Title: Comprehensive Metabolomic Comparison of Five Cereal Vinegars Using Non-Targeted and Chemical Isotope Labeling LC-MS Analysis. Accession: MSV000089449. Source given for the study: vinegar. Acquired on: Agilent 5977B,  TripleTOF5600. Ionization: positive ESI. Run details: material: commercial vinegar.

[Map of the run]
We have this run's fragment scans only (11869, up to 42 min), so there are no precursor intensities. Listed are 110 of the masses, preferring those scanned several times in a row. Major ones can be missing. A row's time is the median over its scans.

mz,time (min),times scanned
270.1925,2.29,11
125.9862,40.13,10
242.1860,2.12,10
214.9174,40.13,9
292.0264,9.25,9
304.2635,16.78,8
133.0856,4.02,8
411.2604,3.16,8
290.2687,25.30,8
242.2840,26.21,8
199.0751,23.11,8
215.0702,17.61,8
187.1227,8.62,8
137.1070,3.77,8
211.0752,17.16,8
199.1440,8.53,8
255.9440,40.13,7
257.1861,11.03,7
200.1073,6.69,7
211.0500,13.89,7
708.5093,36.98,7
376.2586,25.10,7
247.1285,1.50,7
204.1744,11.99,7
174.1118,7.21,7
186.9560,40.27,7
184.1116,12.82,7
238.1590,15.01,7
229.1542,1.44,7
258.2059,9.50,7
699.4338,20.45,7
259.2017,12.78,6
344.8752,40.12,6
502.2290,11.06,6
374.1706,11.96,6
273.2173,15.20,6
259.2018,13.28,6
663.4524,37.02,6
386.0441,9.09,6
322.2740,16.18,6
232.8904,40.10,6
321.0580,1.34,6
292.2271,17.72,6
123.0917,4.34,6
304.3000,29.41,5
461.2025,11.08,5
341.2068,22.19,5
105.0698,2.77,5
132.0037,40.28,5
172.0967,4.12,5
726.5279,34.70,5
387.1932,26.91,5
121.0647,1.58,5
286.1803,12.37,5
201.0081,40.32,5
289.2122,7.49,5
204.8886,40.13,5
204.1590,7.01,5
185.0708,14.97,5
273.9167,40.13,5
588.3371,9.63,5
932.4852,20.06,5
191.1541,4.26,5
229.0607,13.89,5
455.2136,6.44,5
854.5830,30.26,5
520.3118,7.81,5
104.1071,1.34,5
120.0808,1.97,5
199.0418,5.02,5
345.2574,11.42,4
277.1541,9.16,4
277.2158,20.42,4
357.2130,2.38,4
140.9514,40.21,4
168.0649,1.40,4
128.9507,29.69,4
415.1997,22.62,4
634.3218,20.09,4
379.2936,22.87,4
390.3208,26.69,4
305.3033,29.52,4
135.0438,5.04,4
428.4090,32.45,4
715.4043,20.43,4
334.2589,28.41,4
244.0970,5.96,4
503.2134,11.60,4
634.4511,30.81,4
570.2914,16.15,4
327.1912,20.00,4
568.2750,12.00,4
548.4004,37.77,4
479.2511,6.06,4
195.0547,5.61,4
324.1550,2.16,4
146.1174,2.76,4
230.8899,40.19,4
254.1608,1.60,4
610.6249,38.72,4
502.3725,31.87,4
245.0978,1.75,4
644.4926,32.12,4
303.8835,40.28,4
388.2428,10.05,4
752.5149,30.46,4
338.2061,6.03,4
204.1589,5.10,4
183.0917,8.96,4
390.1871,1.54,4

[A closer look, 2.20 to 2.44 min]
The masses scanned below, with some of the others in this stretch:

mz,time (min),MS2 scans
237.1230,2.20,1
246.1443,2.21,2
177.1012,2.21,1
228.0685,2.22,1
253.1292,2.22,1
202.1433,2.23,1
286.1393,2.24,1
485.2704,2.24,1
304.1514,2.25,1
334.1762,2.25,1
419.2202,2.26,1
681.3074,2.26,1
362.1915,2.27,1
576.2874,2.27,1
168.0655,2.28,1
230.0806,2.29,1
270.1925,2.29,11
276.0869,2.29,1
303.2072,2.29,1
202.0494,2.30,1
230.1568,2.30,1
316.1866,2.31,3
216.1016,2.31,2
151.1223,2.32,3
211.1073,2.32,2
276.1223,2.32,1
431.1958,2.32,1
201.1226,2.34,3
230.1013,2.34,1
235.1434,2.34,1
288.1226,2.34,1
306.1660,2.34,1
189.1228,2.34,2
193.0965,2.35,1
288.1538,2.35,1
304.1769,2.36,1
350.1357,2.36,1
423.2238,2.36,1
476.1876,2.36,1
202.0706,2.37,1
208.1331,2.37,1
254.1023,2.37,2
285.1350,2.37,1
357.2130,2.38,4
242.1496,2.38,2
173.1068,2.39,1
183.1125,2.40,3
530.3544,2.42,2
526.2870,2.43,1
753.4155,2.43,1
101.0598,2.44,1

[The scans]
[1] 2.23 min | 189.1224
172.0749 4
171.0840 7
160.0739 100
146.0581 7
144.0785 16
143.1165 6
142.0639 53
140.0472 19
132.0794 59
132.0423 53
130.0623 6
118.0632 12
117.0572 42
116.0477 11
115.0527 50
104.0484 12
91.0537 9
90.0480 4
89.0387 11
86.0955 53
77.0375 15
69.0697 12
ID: Fragment formulas: 86.0955 C5H12N+, 77.0375 C6H5+, 69.0697 C5H9+. Best ion formula, uncertain: C8H17N2O3+.

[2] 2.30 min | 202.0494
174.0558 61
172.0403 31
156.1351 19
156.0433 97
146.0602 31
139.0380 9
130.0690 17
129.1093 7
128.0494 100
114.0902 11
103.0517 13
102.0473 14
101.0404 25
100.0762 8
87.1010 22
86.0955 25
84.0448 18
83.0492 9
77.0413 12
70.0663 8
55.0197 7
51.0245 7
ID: Assigned product ions: 174.0558 C10H8NO2+, 172.0403 C10H6NO2+, 156.0433 C10H6NO+, 128.0494 C9H6N+. Ion formula C11H8NO3+; adduct and structure open.

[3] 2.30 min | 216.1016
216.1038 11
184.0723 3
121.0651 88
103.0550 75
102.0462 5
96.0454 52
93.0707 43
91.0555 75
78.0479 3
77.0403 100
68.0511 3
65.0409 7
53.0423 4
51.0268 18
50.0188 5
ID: Peaks explained: 121.0651 C8H9O+, 103.0550 C8H7+, 96.0454 C5H6NO+, 91.0555 C7H7+. Ion C13H14NO2+, likely [M+H]+ of C13H13NO2; structure open.

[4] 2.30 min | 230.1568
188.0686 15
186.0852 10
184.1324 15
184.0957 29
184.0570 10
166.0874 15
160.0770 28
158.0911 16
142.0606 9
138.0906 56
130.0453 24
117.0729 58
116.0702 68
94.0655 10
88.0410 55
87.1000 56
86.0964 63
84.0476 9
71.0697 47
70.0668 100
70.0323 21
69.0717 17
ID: Assigned ions: 138.0906 C8H12NO+, 117.0729 C6H13S+, 94.0655 C6H8N+, 86.0964 C5H12N+. Best ion formula, uncertain: C12H24NOS+. Some main peaks are unassigned, so the spectrum may be mixed.

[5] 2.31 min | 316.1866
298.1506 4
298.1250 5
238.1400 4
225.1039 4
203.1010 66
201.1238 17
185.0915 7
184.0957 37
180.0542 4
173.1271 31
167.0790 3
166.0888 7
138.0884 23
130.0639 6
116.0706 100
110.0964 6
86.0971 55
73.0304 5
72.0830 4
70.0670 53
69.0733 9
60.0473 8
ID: Assigned ions: 184.0957 C9H14NO3+, 116.0706 C5H10NO2+, 86.0971 C5H12N+. Ion C14H26N3O5+, likely [M+H]+ of C14H25N3O5; structure open.

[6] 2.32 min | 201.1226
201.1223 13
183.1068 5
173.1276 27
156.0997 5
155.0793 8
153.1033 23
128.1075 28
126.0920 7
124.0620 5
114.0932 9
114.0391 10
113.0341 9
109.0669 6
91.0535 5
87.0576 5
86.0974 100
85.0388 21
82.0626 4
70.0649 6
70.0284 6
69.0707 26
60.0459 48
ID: Losses from the precursor: CO to 173.1276. Fragments: 173.1276 C8H17N2O2+, 153.1033 C8H13N2O+, 128.1075 C7H14NO+, 86.0974 C5H12N+, 85.0388 C3H5N2O+, 69.0707 C5H9+. Ion C9H17N2O3+, likely [M+H]+ of C9H16N2O3; structure open.

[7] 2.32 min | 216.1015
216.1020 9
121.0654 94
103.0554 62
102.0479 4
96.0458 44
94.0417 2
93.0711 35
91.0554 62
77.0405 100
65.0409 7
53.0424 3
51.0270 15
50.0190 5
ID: Assigned ions: 121.0654 C8H9O+, 103.0554 C8H7+. Ion formula C13H14NO2+; adduct and structure open.

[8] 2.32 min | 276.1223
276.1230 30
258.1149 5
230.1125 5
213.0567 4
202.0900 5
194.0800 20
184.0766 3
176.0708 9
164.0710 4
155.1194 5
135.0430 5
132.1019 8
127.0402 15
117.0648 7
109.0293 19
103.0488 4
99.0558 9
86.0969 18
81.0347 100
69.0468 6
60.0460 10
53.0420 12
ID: Fragment formulas: 194.0800 C10H12NO3+, 109.0293 C6H5O2+, 86.0969 C5H12N+, 81.0347 C5H5O+. Ion C15H18NO4+, likely [M+H]+ of C15H17NO4; structure open.

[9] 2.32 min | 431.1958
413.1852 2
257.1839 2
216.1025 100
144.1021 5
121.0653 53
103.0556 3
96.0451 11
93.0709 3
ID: Fragments: 216.1025 C13H14NO2+, 121.0653 C8H9O+. Best ion formula, uncertain: C26H27N2O4+.

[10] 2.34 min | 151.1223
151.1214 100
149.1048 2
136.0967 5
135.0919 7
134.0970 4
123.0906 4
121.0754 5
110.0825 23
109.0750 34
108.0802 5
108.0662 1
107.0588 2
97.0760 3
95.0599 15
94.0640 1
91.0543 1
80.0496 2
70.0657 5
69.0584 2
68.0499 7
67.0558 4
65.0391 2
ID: Losses from the precursor: NH3 to 134.0970, C2H4 to 123.0906, C3H6 to 109.0750, C4H8 to 95.0599. Small ions: 134.0970 C9H12N+, 97.0760 C5H9N2+, 70.0657 C4H8N+, 68.0499 C4H6N+, 65.0391 C5H5+.

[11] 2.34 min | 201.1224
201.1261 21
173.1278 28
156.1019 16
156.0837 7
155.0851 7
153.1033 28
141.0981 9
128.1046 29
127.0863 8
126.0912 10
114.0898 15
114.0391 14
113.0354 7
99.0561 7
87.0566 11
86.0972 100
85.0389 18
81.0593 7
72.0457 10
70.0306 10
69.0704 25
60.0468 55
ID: Assigned product ions: 153.1033 C8H13N2O+, 86.0972 C5H12N+. Ion formula C9H17N2O3+; adduct and structure open. Likely class: Carboxylic acids and derivatives.

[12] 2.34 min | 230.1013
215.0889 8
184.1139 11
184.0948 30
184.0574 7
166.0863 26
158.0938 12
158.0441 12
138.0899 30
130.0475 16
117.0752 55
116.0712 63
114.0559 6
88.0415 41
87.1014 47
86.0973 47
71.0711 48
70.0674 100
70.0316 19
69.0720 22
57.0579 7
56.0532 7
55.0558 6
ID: Losses from the precursor: CH2O2 + H2O to 166.0863. Assigned product ions: 116.0712 C5H10NO2+, 86.0973 C5H12N+. Ion C10H16NO5+, likely [M+H]+ of C10H15NO5; structure open.

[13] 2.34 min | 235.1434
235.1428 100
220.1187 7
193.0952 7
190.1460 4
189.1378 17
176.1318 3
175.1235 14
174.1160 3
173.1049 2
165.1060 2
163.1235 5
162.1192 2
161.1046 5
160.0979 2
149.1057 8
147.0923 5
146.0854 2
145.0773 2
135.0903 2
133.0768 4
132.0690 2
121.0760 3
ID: Assigned product ions: 189.1378 C12H17N2+, 175.1235 C11H15N2+, 147.0923 C9H11N2+. Ion C13H19N2O2+, likely [M+H]+ of C13H18N2O2; structure open.

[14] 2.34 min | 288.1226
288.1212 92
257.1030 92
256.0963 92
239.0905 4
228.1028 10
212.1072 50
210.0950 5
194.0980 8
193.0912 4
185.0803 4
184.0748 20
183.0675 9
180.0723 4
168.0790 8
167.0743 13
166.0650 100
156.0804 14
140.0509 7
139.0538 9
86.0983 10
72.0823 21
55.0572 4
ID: Fragment formulas: 256.0963 C15H14NO3+, 166.0650 C12H8N+. Ion C16H18NO4+, likely [M+H]+ of C16H17NO4; structure open.

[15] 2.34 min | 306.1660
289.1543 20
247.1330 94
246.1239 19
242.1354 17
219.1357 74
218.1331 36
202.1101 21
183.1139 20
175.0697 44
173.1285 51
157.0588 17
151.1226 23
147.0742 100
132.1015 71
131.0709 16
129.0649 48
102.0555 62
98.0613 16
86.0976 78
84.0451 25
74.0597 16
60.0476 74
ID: Assigned product ions: 219.1357 C9H19N2O4+, 132.1015 C6H14NO2+, 102.0555 C4H8NO2+, 86.0976 C5H12N+. Ion C12H24N3O6+, likely [M+H]+ of C12H23N3O6; structure open. Likely class: Polypeptides.
Candidates for C12H23N3O6 [M+H]+, with the chance of each: Ser-Ser-Leu, CC(C)CC(NC(=O)C(CO)NC(=O)C(N)CO)C(=O)O 49%; Ser-Ser-Ile, CCC(C)C(NC(=O)C(CO)NC(=O)C(N)CO)C(=O)O 10%; none of these 41%

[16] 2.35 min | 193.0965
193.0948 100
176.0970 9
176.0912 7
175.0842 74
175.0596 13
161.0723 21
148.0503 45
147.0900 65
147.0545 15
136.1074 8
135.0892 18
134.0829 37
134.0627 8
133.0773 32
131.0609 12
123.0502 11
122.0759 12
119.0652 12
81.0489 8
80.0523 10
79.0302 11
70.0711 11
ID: Losses from the precursor: C2H6O to 147.0545.

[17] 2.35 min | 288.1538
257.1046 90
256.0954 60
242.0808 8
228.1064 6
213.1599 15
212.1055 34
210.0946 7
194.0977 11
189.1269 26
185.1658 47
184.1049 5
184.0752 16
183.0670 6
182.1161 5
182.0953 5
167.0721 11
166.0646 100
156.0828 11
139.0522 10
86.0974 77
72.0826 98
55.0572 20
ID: Best ion formula, uncertain: C12H22N3O5+. Another ion of the same compound would help confirm this. Some main peaks are unassigned, so the spectrum may be mixed.

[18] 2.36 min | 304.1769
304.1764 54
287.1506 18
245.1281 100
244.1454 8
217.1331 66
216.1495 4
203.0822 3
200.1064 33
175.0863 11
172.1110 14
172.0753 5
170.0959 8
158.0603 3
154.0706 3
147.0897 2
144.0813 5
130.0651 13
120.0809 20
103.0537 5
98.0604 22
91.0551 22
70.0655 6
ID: Losses from the precursor: NH3 to 287.1506. Assigned ions: 245.1281 C14H17N2O2+, 217.1331 C13H17N2O+, 200.1064 C13H14NO+. [M+H]+ of C15H21N5O2; probably N=C(N)NCCCC1NC(=O)C(Cc2ccccc2)NC1=O or a near isomer. Likely class: Carboxylic acids and derivatives.

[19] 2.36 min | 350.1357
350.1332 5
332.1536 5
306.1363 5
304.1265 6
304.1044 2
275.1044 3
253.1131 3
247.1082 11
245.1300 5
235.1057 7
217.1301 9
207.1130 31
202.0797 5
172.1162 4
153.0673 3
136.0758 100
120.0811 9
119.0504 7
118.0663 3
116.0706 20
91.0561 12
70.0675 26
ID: Small ions: 120.0811 C8H10N+, 116.0706 C5H10NO2+.

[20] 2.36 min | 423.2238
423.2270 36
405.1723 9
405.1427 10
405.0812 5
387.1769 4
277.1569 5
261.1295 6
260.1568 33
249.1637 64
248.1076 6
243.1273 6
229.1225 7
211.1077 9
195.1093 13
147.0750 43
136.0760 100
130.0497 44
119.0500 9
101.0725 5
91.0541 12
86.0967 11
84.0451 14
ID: Assigned ions: 195.1093 C5H15N4O4+, 136.0760 C8H10NO+, 130.0497 C5H8NO3+, 91.0541 C7H7+, 86.0967 C5H12N+, 84.0451 C4H6NO+. Tentatively Tyr-Leu-Gln, CC(C)CC(NC(=O)C(N)Cc1ccc(O)cc1)C(=O)NC(CCC(N)=O)C(=O)O or a related isomer (C20H30N4O6, [M+H]+). Likely class: Polypeptides.
Candidates for C20H30N4O6 [M+H]+, with the chance of each: Tyr-Leu-Gln, CC(C)CC(NC(=O)C(N)Cc1ccc(O)cc1)C(=O)NC(CCC(N)=O)C(=O)O 17%; none of these 83%

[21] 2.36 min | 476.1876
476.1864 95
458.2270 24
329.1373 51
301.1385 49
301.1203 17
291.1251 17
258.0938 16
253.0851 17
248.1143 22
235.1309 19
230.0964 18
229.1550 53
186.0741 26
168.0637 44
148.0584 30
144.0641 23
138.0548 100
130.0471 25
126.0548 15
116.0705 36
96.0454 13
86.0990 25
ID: Fragment formulas: 229.1550 C11H21N2O3+, 138.0548 C7H8NO2+. Tentatively (anNAM)-Ae, CC(=O)NC1C2OCC(O2)C(O)C1OC(C)C(=O)NC(C)C(=O)NC(CCC(=O)O)C(=O)O or a related isomer (C19H29N3O11, [M+H]+). Likely class: Carboxylic acids and derivatives.

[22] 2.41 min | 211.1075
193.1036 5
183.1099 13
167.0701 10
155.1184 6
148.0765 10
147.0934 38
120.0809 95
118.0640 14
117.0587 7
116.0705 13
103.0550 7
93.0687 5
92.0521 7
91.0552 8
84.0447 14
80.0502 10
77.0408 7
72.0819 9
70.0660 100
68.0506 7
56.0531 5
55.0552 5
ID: Fragments: 120.0809 C8H10N+, 70.0660 C4H8N+. Best ion formula, uncertain: C10H15N2O3+. Likely class: Carboxylic acids and derivatives. May be an in-source fragment.

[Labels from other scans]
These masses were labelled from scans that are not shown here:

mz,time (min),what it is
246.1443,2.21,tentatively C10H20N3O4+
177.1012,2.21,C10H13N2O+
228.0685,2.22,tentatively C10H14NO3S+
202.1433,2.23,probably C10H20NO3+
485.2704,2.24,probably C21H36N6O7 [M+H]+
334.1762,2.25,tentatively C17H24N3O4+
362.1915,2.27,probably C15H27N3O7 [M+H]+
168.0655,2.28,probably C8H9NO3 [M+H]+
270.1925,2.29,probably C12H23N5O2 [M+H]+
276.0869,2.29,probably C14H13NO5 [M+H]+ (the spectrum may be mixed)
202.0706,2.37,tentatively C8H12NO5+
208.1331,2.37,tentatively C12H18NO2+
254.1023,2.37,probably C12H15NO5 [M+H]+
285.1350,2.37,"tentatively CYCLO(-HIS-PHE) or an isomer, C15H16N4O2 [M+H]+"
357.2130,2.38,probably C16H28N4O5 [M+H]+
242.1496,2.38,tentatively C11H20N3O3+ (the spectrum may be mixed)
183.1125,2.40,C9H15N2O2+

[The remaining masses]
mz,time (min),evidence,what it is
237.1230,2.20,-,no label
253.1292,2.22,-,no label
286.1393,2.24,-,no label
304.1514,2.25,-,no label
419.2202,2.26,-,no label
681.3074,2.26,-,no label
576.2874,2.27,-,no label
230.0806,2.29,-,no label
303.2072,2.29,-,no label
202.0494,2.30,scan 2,C11H8NO3+
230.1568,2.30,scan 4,tentatively C12H24NOS+ (the spectrum may be mixed)
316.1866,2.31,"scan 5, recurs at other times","probably C14H25N3O5 [M+H]+ (perhaps background, or a peak's tail)"
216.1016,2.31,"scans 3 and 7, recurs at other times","probably C13H13NO2 [M+H]+ (perhaps background, or a peak's tail)"
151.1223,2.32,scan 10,no label
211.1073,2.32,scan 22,tentatively C10H15N2O3+
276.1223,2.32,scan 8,probably C15H17NO4 [M+H]+
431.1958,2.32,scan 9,tentatively C26H27N2O4+
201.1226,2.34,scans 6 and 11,probably C9H16N2O3 [M+H]+
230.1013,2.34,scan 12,probably C10H15NO5 [M+H]+
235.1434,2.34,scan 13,probably C13H18N2O2 [M+H]+
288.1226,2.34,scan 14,probably C16H17NO4 [M+H]+
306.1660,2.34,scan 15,probably C12H23N3O6 [M+H]+
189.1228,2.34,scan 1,tentatively C8H17N2O3+
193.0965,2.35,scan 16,no label
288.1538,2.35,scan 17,tentatively C12H22N3O5+ (the spectrum may be mixed)
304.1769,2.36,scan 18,"likely N=C(N)NCCCC1NC(=O)C(Cc2ccccc2)NC1=O or an isomer, C15H21N5O2 [M+H]+"
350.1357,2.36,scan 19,no label
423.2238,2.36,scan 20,"tentatively Tyr-Leu-Gln or an isomer, C20H30N4O6 [M+H]+"
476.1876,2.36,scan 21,"tentatively (anNAM)-Ae or an isomer, C19H29N3O11 [M+H]+"
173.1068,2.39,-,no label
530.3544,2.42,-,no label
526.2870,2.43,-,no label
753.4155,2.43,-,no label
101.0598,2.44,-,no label